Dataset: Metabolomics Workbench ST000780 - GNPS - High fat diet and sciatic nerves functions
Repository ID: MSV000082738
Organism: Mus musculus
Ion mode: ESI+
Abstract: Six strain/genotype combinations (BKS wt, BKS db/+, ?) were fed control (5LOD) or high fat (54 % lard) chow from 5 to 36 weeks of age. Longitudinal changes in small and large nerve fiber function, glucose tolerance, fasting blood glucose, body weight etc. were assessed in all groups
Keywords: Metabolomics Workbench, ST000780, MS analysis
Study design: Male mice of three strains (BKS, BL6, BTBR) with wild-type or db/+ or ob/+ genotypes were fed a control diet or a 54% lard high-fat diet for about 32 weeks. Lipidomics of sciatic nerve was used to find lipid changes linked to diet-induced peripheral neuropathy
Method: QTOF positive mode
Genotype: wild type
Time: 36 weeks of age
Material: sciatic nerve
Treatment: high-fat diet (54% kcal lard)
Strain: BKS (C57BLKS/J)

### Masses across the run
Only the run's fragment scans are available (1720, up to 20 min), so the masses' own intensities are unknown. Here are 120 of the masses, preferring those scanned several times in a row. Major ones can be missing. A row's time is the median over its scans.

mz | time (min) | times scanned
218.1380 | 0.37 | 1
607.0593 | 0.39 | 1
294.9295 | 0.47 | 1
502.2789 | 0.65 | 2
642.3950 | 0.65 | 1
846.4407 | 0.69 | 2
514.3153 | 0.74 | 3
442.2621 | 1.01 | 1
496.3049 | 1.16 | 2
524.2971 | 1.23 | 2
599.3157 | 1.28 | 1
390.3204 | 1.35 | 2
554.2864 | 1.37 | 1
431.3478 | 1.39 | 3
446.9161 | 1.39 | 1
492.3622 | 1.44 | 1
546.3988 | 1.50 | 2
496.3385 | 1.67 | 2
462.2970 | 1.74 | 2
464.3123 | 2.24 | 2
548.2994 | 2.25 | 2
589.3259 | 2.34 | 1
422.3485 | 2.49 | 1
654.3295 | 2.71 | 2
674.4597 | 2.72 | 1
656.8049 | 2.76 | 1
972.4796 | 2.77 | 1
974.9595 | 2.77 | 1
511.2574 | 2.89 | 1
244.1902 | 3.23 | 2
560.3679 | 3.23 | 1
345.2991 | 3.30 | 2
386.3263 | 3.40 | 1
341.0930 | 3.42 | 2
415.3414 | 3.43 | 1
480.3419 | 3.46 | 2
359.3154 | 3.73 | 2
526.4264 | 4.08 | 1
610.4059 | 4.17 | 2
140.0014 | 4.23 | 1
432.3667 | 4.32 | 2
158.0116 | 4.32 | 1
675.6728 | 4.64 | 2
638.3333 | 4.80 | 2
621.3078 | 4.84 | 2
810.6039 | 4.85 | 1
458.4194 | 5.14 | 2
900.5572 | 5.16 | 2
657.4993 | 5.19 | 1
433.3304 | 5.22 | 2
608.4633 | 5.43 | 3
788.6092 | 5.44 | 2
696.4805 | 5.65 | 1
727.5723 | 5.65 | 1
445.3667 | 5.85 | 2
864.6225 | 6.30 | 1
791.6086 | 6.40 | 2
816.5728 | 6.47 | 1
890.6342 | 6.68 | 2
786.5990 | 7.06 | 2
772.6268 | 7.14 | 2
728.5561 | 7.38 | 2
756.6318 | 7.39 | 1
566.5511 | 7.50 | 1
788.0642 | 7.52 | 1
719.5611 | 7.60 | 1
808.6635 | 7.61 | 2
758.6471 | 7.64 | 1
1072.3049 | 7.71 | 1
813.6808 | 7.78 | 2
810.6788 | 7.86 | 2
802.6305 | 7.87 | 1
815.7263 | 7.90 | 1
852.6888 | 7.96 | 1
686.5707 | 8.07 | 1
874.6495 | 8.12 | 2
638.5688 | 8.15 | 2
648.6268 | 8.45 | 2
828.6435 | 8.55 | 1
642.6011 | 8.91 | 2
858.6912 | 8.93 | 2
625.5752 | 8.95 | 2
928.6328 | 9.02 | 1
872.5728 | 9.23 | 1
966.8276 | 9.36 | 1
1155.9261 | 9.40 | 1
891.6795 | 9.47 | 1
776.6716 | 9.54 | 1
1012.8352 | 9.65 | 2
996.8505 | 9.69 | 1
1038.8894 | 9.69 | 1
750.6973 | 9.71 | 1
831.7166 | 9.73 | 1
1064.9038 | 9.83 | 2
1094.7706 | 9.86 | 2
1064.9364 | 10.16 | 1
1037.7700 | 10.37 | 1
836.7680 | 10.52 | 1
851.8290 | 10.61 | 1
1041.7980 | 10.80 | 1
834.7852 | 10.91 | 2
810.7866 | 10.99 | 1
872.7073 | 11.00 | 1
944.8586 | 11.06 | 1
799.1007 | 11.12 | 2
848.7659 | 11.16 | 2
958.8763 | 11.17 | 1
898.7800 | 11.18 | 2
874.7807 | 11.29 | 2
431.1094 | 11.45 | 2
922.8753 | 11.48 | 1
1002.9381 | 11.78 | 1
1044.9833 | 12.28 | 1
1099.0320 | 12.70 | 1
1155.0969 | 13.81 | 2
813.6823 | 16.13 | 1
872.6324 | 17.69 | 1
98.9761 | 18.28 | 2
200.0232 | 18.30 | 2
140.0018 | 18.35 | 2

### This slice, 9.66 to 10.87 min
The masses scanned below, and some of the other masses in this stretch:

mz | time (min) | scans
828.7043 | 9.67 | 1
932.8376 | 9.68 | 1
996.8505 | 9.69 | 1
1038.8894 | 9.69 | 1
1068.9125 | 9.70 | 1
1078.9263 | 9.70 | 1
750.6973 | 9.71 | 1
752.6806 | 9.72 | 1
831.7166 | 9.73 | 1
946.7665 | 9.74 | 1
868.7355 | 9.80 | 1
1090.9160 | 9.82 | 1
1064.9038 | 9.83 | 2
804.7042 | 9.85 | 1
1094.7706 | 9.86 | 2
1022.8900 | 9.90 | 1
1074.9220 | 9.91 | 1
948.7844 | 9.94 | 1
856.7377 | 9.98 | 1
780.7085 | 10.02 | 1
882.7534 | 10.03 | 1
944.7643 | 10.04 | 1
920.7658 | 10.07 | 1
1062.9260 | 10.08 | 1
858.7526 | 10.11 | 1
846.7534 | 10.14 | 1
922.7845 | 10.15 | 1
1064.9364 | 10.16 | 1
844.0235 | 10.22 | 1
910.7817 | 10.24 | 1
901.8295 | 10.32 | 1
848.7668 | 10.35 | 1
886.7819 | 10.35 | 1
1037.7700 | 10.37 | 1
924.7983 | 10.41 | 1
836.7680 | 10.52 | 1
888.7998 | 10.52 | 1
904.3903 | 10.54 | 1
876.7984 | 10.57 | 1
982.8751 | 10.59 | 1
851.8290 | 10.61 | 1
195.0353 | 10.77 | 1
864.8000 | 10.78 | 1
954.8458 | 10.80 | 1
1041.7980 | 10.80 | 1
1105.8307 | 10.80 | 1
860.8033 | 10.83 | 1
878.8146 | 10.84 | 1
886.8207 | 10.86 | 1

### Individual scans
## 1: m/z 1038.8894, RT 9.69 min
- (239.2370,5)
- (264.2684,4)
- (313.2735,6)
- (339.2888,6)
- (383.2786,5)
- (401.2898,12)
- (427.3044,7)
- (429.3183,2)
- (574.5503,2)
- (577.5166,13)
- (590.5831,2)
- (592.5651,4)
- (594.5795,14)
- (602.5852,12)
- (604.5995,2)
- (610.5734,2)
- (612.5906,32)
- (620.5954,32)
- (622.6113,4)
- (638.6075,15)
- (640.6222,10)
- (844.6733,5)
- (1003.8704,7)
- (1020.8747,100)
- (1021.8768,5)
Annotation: The ion is C62H120NO10+.

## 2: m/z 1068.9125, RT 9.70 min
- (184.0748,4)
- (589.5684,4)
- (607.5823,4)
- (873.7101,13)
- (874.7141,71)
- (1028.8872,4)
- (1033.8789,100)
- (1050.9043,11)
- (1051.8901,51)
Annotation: Precursor loses NH3 to 1051.8901, H2O to 1050.9043, H2O + NH3 to 1033.8789. No confident formula. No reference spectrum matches.

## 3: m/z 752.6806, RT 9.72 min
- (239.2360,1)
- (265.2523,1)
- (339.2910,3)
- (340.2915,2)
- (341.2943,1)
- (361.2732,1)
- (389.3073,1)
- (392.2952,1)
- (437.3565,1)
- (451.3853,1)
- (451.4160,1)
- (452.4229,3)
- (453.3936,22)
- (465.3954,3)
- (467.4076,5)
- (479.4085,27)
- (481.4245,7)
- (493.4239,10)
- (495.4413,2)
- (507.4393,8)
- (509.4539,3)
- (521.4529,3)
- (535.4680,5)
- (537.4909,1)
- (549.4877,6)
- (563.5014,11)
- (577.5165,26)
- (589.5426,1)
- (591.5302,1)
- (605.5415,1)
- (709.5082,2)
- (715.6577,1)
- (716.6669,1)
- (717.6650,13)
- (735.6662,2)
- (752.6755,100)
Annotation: The ion is C46H90NO6+. Likely class: Glycerolipids.
Annotated peaks:
- 752.6755 C46H90NO6+ precursor
- 717.6650 C46H87NO4+•
- 563.5014 C36H67O4+
- 549.4877 C35H65O4+
- 537.4909 C34H65O4+
- 507.4393 C32H59O4+
- 495.4413 C31H59O4+
- 493.4239 C31H57O4+
- 481.4245 C30H57O4+
- 479.4085 C30H55O4+
- 465.3954 C29H53O4+
- 453.3936 C28H53O4+
- 451.4160 C29H55O3+
- 389.3073 C25H41O3+
- 361.2732 C23H37O3+
- 339.2910 C21H39O3+

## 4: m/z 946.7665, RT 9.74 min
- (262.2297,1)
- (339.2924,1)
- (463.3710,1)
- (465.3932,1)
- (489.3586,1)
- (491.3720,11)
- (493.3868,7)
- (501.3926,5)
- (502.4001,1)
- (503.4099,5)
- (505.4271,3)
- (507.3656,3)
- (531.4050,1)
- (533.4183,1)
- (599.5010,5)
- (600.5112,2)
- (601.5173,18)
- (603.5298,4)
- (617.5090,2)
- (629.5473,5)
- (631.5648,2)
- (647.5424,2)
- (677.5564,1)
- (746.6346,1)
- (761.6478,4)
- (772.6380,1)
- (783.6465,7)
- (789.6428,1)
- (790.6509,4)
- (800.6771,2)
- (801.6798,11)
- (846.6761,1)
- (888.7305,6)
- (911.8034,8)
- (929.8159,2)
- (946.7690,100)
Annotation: Tentative composition C57H104NO9+. This spectrum alone may not be enough to confirm it.
Annotated peaks:
- 946.7690 C57H104NO9+ precursor
- 888.7305 C54H98NO8+
- 800.6771 C50H90NO6+
- 761.6478 C44H89O9+
- 746.6346 C46H84NO6+
- 677.5564 C38H77O9+
- 631.5648 C41H75O4+
- 601.5173 C39H69O4+
- 533.4183 C33H57O5+
- 531.4050 C33H55O5+
- 507.3656 C37H47O+
- 505.4271 C32H57O4+
- 503.4099 C32H55O4+
- 501.3926 C32H53O4+
- 493.3868 C37H49+
- 491.3720 C30H51O5+
- 489.3586 C30H49O5+
- 465.3932 C29H53O4+

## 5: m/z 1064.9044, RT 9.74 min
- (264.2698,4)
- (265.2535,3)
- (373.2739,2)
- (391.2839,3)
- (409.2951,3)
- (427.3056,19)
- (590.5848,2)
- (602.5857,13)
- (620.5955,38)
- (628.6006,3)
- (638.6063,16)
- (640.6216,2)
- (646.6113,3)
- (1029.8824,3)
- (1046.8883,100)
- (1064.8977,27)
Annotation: Ion C64H122NO10+, likely [M+H]+ of C64H121NO10; structure open.

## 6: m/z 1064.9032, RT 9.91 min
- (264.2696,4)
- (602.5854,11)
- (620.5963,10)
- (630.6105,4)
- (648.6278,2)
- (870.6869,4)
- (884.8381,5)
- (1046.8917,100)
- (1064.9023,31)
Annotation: Ion C64H122NO10+, likely [M+H]+ of C64H121NO10; structure open. Likely class: Sphingolipids.
Chance of each structure for C64H121NO10 [M+H]+:
- CCCCCCC=CCCCCCCCCCC(=O)OC1C(OCC(NC(=O)C(O)CCCCCCCCCCCCCCCCCCCC)C(O)C=CCCCCCCCCCCCCC)OC(CO)C(O)C1O: 0.29
- not listed: 0.71
Annotated peaks:
- 1064.9023 C64H122NO10+ precursor
- 1046.8917 C64H120NO9+
- 620.5963 C40H78NO3+
- 602.5854 C40H76NO2+

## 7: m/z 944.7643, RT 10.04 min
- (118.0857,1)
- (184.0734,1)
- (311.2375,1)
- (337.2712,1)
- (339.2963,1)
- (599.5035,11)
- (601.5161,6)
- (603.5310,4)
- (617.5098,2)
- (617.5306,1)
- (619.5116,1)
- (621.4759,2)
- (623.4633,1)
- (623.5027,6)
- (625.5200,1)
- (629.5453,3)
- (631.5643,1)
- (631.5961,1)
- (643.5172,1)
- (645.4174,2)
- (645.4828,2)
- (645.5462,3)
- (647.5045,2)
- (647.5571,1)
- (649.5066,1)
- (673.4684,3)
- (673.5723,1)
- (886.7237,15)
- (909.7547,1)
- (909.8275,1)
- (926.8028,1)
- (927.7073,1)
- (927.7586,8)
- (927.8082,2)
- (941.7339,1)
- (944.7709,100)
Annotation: Level 3: TG 58:10 | C61H98O6 | [M+NH4]+.
Annotated peaks:
- 944.7709 C61H102NO6+ precursor
- 673.4684 C43H63NO5+•
- 647.5045 C43H67O4+
- 645.5462 C41H73O5+
- 631.5643 C41H75O4+
- 625.5200 C41H69O4+
- 623.5027 C41H67O4+
- 621.4759 C40H63NO4+•
- 619.5116 C42H67O3+
- 617.5306 C43H69O2+
- 599.5035 C39H67O4+
- 311.2375 C22H31O+
- 118.0857 C5H12NO2+

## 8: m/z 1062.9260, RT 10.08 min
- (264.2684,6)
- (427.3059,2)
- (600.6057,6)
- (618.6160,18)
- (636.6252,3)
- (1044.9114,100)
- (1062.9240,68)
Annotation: The ion is C65H124NO9+.

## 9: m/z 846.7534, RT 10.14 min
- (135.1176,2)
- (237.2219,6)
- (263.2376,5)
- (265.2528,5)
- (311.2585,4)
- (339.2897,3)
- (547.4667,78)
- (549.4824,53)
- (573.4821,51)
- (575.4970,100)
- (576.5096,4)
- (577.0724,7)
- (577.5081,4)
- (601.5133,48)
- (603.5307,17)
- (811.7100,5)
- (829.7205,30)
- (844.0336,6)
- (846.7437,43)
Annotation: The ion is C53H100NO6+. A better scan would help confirm this.

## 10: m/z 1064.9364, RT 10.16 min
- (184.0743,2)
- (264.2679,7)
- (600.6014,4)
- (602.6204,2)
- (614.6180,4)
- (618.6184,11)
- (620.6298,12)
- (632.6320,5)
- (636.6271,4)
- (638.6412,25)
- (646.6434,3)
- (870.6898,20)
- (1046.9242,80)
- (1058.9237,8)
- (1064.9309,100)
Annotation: Tentative composition C65H124NO9+. The selected precursor is its M+2 isotope peak.

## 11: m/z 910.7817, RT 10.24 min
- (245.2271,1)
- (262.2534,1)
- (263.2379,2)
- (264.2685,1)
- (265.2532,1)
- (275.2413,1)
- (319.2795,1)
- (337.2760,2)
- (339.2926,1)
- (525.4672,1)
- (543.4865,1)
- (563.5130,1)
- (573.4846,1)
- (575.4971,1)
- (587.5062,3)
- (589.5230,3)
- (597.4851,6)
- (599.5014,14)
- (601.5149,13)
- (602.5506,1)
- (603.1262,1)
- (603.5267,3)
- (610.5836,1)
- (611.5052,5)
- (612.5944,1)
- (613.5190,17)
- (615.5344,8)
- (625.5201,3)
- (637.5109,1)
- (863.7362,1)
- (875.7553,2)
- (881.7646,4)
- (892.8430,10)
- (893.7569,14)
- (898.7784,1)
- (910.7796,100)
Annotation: Level 3: TG 55:6 | C58H100O6 | [M+NH4]+.
Annotated peaks:
- 910.7796 C58H104NO6+ precursor
- 893.7569 C58H101O6+
- 881.7646 C57H101O6+
- 875.7553 C58H99O5+
- 625.5201 C41H69O4+
- 615.5344 C40H71O4+
- 613.5190 C40H69O4+
- 612.5944 C38H78NO4+
- 611.5052 C40H67O4+
- 603.5267 C38H69NO4+•
- 602.5506 C39H72NO3+
- 599.5014 C39H67O4+
- 587.5062 C38H67O4+
- 525.4672 C36H61O2+
- 337.2760 C21H37O3+
- 265.2532 C18H33O+
- 263.2379 C18H31O+
- 262.2534 C18H32N+
- 245.2271 C18H29+

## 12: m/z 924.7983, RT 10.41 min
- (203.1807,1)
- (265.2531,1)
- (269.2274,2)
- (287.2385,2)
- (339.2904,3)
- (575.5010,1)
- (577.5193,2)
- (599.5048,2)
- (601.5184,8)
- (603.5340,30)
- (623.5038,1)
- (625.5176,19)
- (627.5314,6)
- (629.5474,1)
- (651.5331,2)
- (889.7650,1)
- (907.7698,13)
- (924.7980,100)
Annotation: The ion is C59H106NO6+. Likely class: Glycerolipids.
Annotated peaks:
- 924.7980 C59H106NO6+ precursor
- 651.5331 C43H71O4+
- 625.5176 C41H69O4+
- 603.5340 C39H71O4+
- 601.5184 C39H69O4+
- 599.5048 C39H67O4+
- 577.5193 C37H69O4+
- 339.2904 C21H39O3+
- 287.2385 C20H31O+
- 269.2274 C20H29+

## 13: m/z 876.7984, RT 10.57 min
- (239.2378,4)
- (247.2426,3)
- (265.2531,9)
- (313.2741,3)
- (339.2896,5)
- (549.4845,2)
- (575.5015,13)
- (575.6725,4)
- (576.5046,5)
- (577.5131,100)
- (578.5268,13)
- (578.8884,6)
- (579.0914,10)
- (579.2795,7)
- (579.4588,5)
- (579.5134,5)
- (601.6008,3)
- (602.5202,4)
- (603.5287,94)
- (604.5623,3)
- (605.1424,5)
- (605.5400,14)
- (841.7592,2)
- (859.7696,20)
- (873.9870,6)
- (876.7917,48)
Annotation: Tentative composition C55H106NO6+. This spectrum alone may not be enough to confirm it.

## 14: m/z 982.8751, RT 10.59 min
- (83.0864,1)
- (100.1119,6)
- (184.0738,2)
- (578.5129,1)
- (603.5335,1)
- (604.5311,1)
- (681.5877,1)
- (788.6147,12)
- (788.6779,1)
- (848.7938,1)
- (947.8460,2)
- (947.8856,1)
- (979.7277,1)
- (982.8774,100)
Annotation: Precursor loses H2O + NH3 to 947.8460. Fragments with one fitting formula: 100.1119 C6H14N+. No confident formula. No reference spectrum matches.

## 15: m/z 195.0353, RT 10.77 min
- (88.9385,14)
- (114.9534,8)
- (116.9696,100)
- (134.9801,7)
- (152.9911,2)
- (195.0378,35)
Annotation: Likely inorganic or metal-containing ion.

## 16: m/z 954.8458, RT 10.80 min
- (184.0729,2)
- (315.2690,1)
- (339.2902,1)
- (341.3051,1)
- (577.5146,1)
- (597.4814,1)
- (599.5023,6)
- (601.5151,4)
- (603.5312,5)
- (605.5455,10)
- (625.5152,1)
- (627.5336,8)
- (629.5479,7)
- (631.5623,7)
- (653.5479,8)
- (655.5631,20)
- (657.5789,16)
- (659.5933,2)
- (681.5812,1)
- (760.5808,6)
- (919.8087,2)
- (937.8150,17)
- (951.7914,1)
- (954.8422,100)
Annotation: Tentative composition C59H113NNaO6+. Another ion of the same compound would help confirm this.
Annotated peaks:
- 954.8422 C59H113NNaO6+ precursor
- 681.5812 C43H78NaO4+
- 659.5933 C41H80NaO4+
- 657.5789 C41H78NaO4+
- 655.5631 C41H76NaO4+
- 653.5479 C41H74NaO4+
- 631.5623 C39H76NaO4+
- 629.5479 C39H74NaO4+
- 627.5336 C39H72NaO4+
- 625.5152 C39H70NaO4+
- 603.5312 C37H72NaO4+
- 601.5151 C37H70NaO4+
- 599.5023 C37H68NaO4+
- 577.5146 C35H70NaO4+
- 339.2902 C21H39O3+
- 315.2690 C22H35O+

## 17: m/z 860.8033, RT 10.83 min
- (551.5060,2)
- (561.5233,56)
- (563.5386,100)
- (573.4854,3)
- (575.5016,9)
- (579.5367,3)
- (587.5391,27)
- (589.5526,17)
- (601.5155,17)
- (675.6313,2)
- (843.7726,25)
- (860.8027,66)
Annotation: The ion is C55H106NO5+. Likely class: Glycerolipids.
Annotated peaks:
- 860.8027 C55H106NO5+ precursor
- 587.5391 C39H71O3+
- 575.5016 C37H67O4+
- 563.5386 C37H71O3+
- 561.5233 C37H69O3+

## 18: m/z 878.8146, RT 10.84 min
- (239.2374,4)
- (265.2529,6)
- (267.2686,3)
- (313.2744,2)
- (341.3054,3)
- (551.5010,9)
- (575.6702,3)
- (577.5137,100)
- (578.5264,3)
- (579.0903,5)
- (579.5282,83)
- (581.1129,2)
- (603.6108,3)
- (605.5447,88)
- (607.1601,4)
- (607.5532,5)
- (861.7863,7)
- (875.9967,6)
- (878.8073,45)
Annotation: The ion is C55H108NO6+. A better scan would help confirm this.

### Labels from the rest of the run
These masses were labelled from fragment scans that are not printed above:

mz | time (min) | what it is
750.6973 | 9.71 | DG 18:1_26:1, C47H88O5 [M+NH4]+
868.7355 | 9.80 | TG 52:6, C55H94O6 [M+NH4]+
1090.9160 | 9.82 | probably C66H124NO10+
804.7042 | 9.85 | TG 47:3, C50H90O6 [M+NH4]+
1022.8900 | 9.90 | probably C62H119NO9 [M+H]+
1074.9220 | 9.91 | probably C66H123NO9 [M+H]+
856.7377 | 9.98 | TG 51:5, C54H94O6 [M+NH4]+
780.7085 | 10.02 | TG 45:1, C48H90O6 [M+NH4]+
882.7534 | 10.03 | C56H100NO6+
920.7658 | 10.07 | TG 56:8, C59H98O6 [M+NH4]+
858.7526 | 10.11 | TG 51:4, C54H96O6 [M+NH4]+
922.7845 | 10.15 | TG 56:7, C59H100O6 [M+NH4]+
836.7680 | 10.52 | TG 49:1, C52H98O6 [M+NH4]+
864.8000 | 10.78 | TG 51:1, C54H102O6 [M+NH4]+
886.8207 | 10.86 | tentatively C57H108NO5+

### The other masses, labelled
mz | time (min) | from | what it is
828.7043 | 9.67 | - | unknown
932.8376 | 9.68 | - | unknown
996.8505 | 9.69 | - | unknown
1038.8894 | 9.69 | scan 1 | probably C62H120NO10+
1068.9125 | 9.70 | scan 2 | unknown
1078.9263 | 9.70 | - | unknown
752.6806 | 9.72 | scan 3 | C46H90NO6+
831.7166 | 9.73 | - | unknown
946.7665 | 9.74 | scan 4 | tentatively C57H104NO9+
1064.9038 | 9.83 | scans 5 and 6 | probably C64H121NO10 [M+H]+
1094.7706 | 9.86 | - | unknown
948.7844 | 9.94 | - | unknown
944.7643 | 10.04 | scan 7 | TG 58:10, C61H98O6 [M+NH4]+
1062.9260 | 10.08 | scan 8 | probably C65H124NO9+
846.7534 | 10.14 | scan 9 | probably C53H100NO6+
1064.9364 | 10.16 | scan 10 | perhaps an isotope peak of C65H124NO9+
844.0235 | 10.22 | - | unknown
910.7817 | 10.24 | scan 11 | TG 55:6, C58H100O6 [M+NH4]+
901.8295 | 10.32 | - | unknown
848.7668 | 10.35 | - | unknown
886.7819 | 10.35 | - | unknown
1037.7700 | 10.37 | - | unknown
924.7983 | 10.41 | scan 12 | C59H106NO6+
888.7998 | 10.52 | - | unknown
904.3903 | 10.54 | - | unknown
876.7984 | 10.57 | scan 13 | tentatively C55H106NO6+
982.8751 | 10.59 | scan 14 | unknown
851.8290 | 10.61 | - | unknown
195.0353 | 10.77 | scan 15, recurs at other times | probably an inorganic or metal-containing ion (perhaps background, or a peak's tail)
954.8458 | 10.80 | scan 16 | tentatively C59H113NNaO6+
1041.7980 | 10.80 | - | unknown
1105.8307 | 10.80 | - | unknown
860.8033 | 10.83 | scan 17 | C55H106NO5+
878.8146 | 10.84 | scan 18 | probably C55H108NO6+